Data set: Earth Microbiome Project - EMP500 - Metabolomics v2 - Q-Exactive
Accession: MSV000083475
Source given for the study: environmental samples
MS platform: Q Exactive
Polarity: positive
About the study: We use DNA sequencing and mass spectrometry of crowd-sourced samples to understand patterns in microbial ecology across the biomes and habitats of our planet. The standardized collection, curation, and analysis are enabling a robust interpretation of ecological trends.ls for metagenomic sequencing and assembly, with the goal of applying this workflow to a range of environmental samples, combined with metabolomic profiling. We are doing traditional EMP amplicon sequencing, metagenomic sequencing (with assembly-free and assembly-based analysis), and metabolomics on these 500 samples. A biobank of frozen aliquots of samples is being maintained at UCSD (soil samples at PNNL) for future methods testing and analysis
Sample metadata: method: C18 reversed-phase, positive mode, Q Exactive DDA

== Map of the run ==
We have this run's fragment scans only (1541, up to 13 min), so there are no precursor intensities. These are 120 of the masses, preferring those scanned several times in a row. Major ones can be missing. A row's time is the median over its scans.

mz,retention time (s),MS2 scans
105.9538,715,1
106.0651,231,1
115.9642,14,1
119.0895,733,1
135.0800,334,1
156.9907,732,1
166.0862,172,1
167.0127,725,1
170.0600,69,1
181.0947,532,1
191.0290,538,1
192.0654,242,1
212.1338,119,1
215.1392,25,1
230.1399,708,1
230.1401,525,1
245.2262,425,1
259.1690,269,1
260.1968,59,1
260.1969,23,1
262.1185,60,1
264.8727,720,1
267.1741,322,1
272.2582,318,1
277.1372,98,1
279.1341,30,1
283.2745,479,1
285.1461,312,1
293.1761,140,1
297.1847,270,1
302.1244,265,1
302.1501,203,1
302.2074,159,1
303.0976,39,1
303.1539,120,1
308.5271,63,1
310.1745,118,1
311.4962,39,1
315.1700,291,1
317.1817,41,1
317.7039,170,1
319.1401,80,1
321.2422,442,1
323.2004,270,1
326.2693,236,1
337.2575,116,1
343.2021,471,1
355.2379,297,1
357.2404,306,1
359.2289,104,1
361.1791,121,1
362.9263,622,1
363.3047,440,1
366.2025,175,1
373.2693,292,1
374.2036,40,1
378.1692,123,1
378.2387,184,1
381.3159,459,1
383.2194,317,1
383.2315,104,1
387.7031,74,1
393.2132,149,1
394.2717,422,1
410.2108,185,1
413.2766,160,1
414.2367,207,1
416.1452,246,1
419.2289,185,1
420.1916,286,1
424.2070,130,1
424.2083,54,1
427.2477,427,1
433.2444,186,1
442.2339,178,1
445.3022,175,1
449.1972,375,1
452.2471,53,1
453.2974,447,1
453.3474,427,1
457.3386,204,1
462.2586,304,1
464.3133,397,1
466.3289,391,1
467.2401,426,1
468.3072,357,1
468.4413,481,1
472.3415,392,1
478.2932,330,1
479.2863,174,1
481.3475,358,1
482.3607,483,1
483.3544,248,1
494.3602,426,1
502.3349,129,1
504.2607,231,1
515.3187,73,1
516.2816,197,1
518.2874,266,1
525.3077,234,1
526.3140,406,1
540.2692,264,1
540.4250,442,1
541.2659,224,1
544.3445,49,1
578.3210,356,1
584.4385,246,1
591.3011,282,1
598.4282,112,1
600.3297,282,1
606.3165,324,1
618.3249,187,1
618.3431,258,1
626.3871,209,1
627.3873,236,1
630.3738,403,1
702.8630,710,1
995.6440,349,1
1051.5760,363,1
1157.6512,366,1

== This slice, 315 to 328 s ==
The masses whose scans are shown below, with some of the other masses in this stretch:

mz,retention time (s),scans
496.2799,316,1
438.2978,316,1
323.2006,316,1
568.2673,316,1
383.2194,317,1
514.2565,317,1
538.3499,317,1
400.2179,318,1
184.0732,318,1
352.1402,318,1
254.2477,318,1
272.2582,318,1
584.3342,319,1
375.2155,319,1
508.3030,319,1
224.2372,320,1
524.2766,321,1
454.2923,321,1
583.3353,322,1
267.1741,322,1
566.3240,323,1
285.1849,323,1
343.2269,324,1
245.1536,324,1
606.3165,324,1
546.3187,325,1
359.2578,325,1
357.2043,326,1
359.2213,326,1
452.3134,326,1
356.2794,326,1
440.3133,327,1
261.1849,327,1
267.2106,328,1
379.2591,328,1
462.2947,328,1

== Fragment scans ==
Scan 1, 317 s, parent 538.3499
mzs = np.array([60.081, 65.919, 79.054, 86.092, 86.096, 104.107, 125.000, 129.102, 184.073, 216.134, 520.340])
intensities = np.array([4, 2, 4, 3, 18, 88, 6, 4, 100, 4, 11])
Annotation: Lipid LPC 18:1;O (C26H52NO8P, [M+H]+); chains and positions are not fixed. Confidence 0.90.
Peak formulas, by exact mass:
520.340 = C26H51NO7P+
184.073 = C5H15NO4P+
125.000 = C2H6O4P+
104.107 = C5H14NO+
86.096 = C5H12N+
79.054 = C6H7+

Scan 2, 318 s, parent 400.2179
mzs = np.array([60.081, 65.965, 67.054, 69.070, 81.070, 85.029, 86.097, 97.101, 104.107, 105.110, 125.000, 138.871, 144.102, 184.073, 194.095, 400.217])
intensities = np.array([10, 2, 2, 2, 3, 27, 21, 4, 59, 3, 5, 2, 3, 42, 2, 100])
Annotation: Fragments with one fitting formula: 144.102 C7H14NO2+, 104.107 C5H14NO+, 97.101 C7H13+, 86.097 C5H12N+, 85.029 C4H5O2+, 60.081 C3H10N+. Possible markers: 104.107 (choline), 85.029 (the acylcarnitine marker).

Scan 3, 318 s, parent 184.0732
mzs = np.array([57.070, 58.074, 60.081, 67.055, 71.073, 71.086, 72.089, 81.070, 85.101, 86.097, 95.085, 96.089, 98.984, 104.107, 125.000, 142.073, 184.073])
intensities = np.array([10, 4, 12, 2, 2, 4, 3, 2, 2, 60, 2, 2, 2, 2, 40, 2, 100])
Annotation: Composition C5H15NO4P+; not identified further. May be an in-source fragment. Confidence 1.00.
Peak formulas, by exact mass:
184.073 = C5H15NO4P+ precursor
125.000 = C2H6O4P+
86.097 = C5H12N+
71.086 = C5H11+
60.081 = C3H10N+
57.070 = C4H9+

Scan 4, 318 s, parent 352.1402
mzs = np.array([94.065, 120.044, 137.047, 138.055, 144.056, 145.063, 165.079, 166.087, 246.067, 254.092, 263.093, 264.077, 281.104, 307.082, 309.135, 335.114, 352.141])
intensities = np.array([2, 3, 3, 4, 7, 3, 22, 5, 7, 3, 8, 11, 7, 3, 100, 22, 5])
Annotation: Candidate ion formulas, none certain: C18H18N5O3+ 0.75. The first would be C18H17N5O3 as [M+H]+. Under C18H18N5O3+: peaks explained: 335.114 C18H15N4O3+, 309.135 C17H17N4O2+, 281.104 C15H13N4O2+, 264.077 C15H10N3O2+, 263.093 C15H11N4O+, 246.067 C15H8N3O+, 166.087 C9H12NO2+, 144.056 C8H6N3+. Losses from the precursor: NH3 to 335.114, HNCO to 309.135.

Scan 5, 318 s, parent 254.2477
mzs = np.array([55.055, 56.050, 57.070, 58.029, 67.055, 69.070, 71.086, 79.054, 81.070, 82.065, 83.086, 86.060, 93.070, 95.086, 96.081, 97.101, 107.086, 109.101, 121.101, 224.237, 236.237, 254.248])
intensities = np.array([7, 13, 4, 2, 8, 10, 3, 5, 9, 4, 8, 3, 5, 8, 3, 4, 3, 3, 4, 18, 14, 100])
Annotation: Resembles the [M+H-H2O]+ spectrum of SPB 18:1;O2 (m/z 282.2791); the precursor differs by -C2H4. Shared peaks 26, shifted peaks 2. Ion formula C16H32NO+. The formula is firmer than the structure.
Peak formulas, by exact mass:
254.248 = C16H32NO+ precursor
236.237 = C16H30N+
224.237 = C15H30N+
121.101 = C9H13+
109.101 = C8H13+
107.086 = C8H11+
97.101 = C7H13+
96.081 = C6H10N+
95.086 = C7H11+
93.070 = C7H9+
86.060 = C4H8NO+
83.086 = C6H11+
82.065 = C5H8N+
81.070 = C6H9+
79.054 = C6H7+
71.086 = C5H11+
69.070 = C5H9+
67.055 = C5H7+
58.029 = C2H4NO+
57.070 = C4H9+
56.050 = C3H6N+
55.055 = C4H7+

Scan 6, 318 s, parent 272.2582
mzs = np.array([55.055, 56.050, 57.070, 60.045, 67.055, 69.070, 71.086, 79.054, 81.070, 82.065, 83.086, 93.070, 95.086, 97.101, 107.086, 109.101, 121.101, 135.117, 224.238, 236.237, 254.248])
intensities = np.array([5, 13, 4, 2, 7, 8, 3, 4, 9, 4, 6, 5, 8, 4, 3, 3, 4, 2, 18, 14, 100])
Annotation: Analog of SPB 17:1;O2; mass difference -14.0157, -CH2. 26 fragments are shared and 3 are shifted. So [M+H]+ of C16H33NO2. Reads as one CH2 fewer (demethylated form or lower homolog).
Peak formulas, by exact mass:
254.248 = C16H32NO+
236.237 = C16H30N+
224.238 = C15H30N+
135.117 = C10H15+
121.101 = C9H13+
109.101 = C8H13+
107.086 = C8H11+
97.101 = C7H13+
95.086 = C7H11+
93.070 = C7H9+
83.086 = C6H11+
82.065 = C5H8N+
81.070 = C6H9+
79.054 = C6H7+
71.086 = C5H11+
69.070 = C5H9+
67.055 = C5H7+
60.045 = C2H6NO+
57.070 = C4H9+
56.050 = C3H6N+
55.055 = C4H7+

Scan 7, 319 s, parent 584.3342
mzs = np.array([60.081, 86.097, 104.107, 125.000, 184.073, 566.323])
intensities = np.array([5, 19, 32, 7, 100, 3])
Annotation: A weak lead: LPC 22:6;O, C30H50NO8P, [M+H]+. Confidence 0.59.
Peak formulas, by exact mass:
184.073 = C5H15NO4P+
125.000 = C2H6O4P+
104.107 = C5H14NO+
86.097 = C5H12N+
60.081 = C3H10N+

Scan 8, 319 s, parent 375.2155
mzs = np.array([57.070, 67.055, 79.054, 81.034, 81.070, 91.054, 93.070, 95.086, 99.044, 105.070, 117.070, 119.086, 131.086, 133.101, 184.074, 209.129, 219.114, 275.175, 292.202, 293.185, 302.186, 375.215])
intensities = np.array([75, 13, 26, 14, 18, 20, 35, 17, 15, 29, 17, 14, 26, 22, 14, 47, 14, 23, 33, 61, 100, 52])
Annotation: Tentative composition C20H32NaO5+. This scan alone may not settle the call. Confidence 0.80.
Peak formulas, by exact mass:
375.215 = C20H32NaO5+ precursor
302.186 = C17H27NaO3+•
133.101 = C10H13+
131.086 = C10H11+
119.086 = C9H11+
117.070 = C9H9+
105.070 = C8H9+
99.044 = C5H7O2+
95.086 = C7H11+
93.070 = C7H9+
91.054 = C7H7+
81.070 = C6H9+
81.034 = C5H5O+
79.054 = C6H7+
67.055 = C5H7+
57.070 = C4H9+
Ranked candidates for C20H32O5 [M+Na]+:
Thromboxane A2, CCCCCC(O)C=CC1OC2CC(O2)C1CC=CCCCC(=O)O: 0.18
other: 0.82

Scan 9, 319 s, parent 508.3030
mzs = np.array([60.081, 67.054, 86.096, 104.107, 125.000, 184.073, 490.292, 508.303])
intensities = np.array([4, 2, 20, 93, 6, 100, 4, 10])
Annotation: Likely formula C24H46NO8P ([M+H]+, ion C24H47NO8P+). Confidence 0.85. Class: Glycerophospholipids.
Peak formulas, by exact mass:
508.303 = C24H47NO8P+ precursor
184.073 = C5H15NO4P+
125.000 = C2H6O4P+
104.107 = C5H14NO+
86.096 = C5H12N+
60.081 = C3H10N+

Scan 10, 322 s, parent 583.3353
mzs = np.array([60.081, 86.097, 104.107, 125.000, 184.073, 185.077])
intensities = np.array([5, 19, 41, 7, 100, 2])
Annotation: Candidate ion formulas, none certain: C31H48N2NaO7+ 0.32. Fragments with one fitting formula: 104.107 C5H14NO+, 86.097 C5H12N+. Possible markers: 104.107 (choline).

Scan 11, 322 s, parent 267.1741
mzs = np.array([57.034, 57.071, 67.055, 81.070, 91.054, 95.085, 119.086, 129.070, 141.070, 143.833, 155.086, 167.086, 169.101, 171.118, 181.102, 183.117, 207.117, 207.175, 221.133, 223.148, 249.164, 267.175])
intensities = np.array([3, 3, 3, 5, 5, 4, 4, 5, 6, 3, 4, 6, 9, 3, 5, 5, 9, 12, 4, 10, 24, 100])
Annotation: Composition C19H23O+; not identified further. Confidence 0.99.
Peak formulas, by exact mass:
267.175 = C19H23O+ precursor
249.164 = C19H21+
223.148 = C17H19+
221.133 = C17H17+
207.117 = C16H15+
183.117 = C14H15+
181.102 = C14H13+
169.101 = C13H13+
167.086 = C13H11+
155.086 = C12H11+
141.070 = C11H9+
129.070 = C10H9+
119.086 = C9H11+
95.085 = C7H11+
91.054 = C7H7+
81.070 = C6H9+
67.055 = C5H7+
57.071 = C4H9+
57.034 = C3H5O+

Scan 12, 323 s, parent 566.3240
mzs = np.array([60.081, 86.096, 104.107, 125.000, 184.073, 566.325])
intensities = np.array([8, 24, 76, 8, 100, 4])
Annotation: Comes out with scan 7, and the two masses fit one molecule, C30H50NO8P, as [M+H]+ there and [M+H-H2O]+ here. A weak lead: PC 22:5, C30H50NO8P, [M+H-H2O]+. Confidence 0.50.
Peak formulas, by exact mass:
566.325 = C30H49NO7P+ precursor
184.073 = C5H15NO4P+
125.000 = C2H6O4P+
104.107 = C5H14NO+
86.096 = C5H12N+
60.081 = C3H10N+

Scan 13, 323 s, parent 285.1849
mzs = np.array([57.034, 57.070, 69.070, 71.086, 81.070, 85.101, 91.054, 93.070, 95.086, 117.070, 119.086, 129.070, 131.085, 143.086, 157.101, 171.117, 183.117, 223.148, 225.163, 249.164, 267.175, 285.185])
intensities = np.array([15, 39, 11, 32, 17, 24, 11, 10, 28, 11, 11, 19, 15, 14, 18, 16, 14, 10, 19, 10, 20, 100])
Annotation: Composition C19H25O2+; not identified further. Confidence 0.99.
Peak formulas, by exact mass:
285.185 = C19H25O2+ precursor
267.175 = C19H23O+
249.164 = C19H21+
225.163 = C17H21+
223.148 = C17H19+
183.117 = C14H15+
171.117 = C13H15+
157.101 = C12H13+
143.086 = C11H11+
131.085 = C10H11+
129.070 = C10H9+
119.086 = C9H11+
117.070 = C9H9+
95.086 = C7H11+
93.070 = C7H9+
91.054 = C7H7+
85.101 = C6H13+
81.070 = C6H9+
71.086 = C5H11+
69.070 = C5H9+
57.070 = C4H9+
57.034 = C3H5O+

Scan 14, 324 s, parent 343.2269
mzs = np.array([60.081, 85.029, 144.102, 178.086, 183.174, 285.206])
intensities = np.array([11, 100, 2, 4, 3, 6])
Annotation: Composition C22H31O3+; not identified further. Another ion of the same compound would help confirm this. Confidence 0.93.
Peak formulas, by exact mass:
85.029 = C4H5O2+

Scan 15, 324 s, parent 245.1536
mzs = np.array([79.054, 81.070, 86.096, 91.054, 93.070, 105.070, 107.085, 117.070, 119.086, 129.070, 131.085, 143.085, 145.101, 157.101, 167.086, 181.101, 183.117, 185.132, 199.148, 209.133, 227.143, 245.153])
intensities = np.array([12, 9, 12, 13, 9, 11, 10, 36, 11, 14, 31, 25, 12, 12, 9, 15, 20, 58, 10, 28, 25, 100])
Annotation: Losses from the precursor: H2O to 227.143, 2 H2O to 209.133, CH2O2 to 199.148, C2H4O2 to 185.132. Fragments with one fitting formula: 157.101 C12H13+, 145.101 C11H13+, 143.085 C11H11+, 131.085 C10H11+, 129.070 C10H9+, 119.086 C9H11+, 117.070 C9H9+, 107.085 C8H11+, 105.070 C8H9+, 93.070 C7H9+, 91.054 C7H7+, 86.096 C5H12N+, 81.070 C6H9+, 79.054 C6H7+. Possible markers: 91.054 (benzyl or tropylium).

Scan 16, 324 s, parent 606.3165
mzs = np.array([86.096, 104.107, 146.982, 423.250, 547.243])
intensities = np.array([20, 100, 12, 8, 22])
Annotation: A weak lead: LPC 22:6;O, C30H50NO8P, [M+Na]+. Confidence 0.59.
Peak formulas, by exact mass:
547.243 = C27H41NaO8P+
146.982 = C2H5NaO4P+
104.107 = C5H14NO+
86.096 = C5H12N+

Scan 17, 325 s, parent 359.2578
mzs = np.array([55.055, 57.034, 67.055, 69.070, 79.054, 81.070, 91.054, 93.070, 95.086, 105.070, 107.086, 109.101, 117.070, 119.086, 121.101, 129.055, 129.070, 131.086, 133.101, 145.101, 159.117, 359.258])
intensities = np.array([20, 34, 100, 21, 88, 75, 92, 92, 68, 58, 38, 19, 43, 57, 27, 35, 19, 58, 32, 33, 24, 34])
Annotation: Composition C23H35O3+; not identified further. Confidence 1.00.
Peak formulas, by exact mass:
359.258 = C23H35O3+ precursor
159.117 = C12H15+
145.101 = C11H13+
133.101 = C10H13+
131.086 = C10H11+
129.070 = C10H9+
129.055 = C6H9O3+
121.101 = C9H13+
119.086 = C9H11+
117.070 = C9H9+
109.101 = C8H13+
107.086 = C8H11+
105.070 = C8H9+
95.086 = C7H11+
93.070 = C7H9+
91.054 = C7H7+
81.070 = C6H9+
79.054 = C6H7+
69.070 = C5H9+
67.055 = C5H7+
57.034 = C3H5O+
55.055 = C4H7+

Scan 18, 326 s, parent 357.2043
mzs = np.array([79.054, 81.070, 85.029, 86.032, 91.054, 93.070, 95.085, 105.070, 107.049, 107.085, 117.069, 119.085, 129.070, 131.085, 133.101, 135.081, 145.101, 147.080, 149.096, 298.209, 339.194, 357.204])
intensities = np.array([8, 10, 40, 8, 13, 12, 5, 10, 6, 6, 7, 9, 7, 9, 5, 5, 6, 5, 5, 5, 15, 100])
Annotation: Tentative composition C20H30NaO4+. Confidence 0.84.
Peak formulas, by exact mass:
357.204 = C20H30NaO4+ precursor
149.096 = C10H13O+
147.080 = C10H11O+
145.101 = C11H13+
135.081 = C9H11O+
133.101 = C10H13+
131.085 = C10H11+
129.070 = C10H9+
119.085 = C9H11+
117.069 = C9H9+
107.085 = C8H11+
107.049 = C7H7O+
105.070 = C8H9+
95.085 = C7H11+
93.070 = C7H9+
91.054 = C7H7+
85.029 = C4H5O2+
81.070 = C6H9+
79.054 = C6H7+

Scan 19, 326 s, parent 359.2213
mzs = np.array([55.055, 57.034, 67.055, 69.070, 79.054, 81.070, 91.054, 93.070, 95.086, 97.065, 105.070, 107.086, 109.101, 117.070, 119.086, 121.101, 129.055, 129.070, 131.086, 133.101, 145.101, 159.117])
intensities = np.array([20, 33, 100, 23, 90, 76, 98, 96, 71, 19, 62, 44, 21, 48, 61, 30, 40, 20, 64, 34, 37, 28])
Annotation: Composition C22H31O4+; not identified further. Confidence 1.00.
Peak formulas, by exact mass:
159.117 = C12H15+
145.101 = C11H13+
133.101 = C10H13+
131.086 = C10H11+
129.070 = C10H9+
129.055 = C6H9O3+
121.101 = C9H13+
119.086 = C9H11+
117.070 = C9H9+
109.101 = C8H13+
107.086 = C8H11+
105.070 = C8H9+
97.065 = C6H9O+
95.086 = C7H11+
93.070 = C7H9+
91.054 = C7H7+
81.070 = C6H9+
79.054 = C6H7+
69.070 = C5H9+
67.055 = C5H7+
57.034 = C3H5O+
55.055 = C4H7+

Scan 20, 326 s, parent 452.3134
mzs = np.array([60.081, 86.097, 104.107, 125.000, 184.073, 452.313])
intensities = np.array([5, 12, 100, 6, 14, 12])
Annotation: Likely formula C22H46NO6P ([M+H]+, ion C22H47NO6P+). Confidence 0.95.
Peak formulas, by exact mass:
452.313 = C22H47NO6P+ precursor
184.073 = C5H15NO4P+
125.000 = C2H6O4P+
104.107 = C5H14NO+
86.097 = C5H12N+
60.081 = C3H10N+

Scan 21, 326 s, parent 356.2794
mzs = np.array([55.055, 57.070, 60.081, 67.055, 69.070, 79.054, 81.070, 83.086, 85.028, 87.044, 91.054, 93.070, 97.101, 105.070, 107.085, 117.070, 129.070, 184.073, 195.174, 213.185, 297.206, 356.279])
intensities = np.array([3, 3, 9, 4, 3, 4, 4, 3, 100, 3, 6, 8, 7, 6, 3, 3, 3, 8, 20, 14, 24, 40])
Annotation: Fragments are those of a acylcarnitine. Mass fits CAR 13:1, C20H37NO4, as [M+H]+. The chain is known only by its carbons and double bonds.
Peak formulas, by exact mass:
356.279 = C20H38NO4+ precursor
297.206 = C17H29O4+
213.185 = C13H25O2+
195.174 = C13H23O+
105.070 = C8H9+
97.101 = C7H13+
93.070 = C7H9+
91.054 = C7H7+
85.028 = C4H5O2+
81.070 = C6H9+
79.054 = C6H7+
60.081 = C3H10N+

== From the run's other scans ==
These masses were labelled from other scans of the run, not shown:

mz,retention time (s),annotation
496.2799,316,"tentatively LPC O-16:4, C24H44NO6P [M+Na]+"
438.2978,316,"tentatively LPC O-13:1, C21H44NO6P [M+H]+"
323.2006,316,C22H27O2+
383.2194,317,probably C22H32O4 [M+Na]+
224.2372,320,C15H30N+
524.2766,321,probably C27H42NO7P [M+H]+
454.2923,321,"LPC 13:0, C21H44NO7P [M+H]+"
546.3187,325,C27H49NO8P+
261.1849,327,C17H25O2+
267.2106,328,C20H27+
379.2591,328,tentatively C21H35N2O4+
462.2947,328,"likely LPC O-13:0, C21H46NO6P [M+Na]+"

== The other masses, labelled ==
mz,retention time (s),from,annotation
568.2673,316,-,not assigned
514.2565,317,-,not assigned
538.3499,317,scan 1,"LPC 18:1;O, C26H52NO8P [M+H]+"
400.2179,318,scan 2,not assigned
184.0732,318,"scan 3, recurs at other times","C5H15NO4P+ (perhaps background, or a peak's tail)"
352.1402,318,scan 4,not assigned
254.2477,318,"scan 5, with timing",probably [M+H-H2O]+ of the molecule that gives 272.2582 (C16H33NO2)
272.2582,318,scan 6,probably C16H33NO2 [M+H]+
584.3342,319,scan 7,"tentatively LPC 22:6;O, C30H50NO8P [M+H]+"
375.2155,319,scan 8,tentatively C20H32NaO5+
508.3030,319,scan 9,probably C24H46NO8P [M+H]+
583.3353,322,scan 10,not assigned
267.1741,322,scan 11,C19H23O+
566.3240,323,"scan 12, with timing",probably [M+H-H2O]+ of the molecule that gives 584.3342 (tentatively LPC 22:6;O)
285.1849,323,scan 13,C19H25O2+
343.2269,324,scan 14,probably C22H31O3+
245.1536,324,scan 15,not assigned
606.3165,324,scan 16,"tentatively LPC 22:6;O, C30H50NO8P [M+Na]+"
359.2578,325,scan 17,C23H35O3+
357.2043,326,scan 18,tentatively C20H30NaO4+
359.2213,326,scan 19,C22H31O4+
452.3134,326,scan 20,probably C22H46NO6P [M+H]+
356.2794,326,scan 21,"CAR 13:1, C20H37NO4 [M+H]+"
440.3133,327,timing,probably [M+H]+ of the molecule that gives 462.2947 (likely LPC O-13:0)

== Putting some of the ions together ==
- At 318 s, 2 masses probably come from one molecule, C16H33NO2: 272.2582 [M+H]+ and 254.2477 [M+H-H2O]+.
- At 319 s, 2 masses probably come from one molecule, tentatively LPC 22:6;O (C30H50NO8P): 584.3342 [M+H]+ and 566.3240 [M+H-H2O]+.
- At 328 s, 2 masses probably come from one molecule, likely LPC O-13:0 (C21H46NO6P): 462.2947 [M+Na]+ and 440.3133 [M+H]+.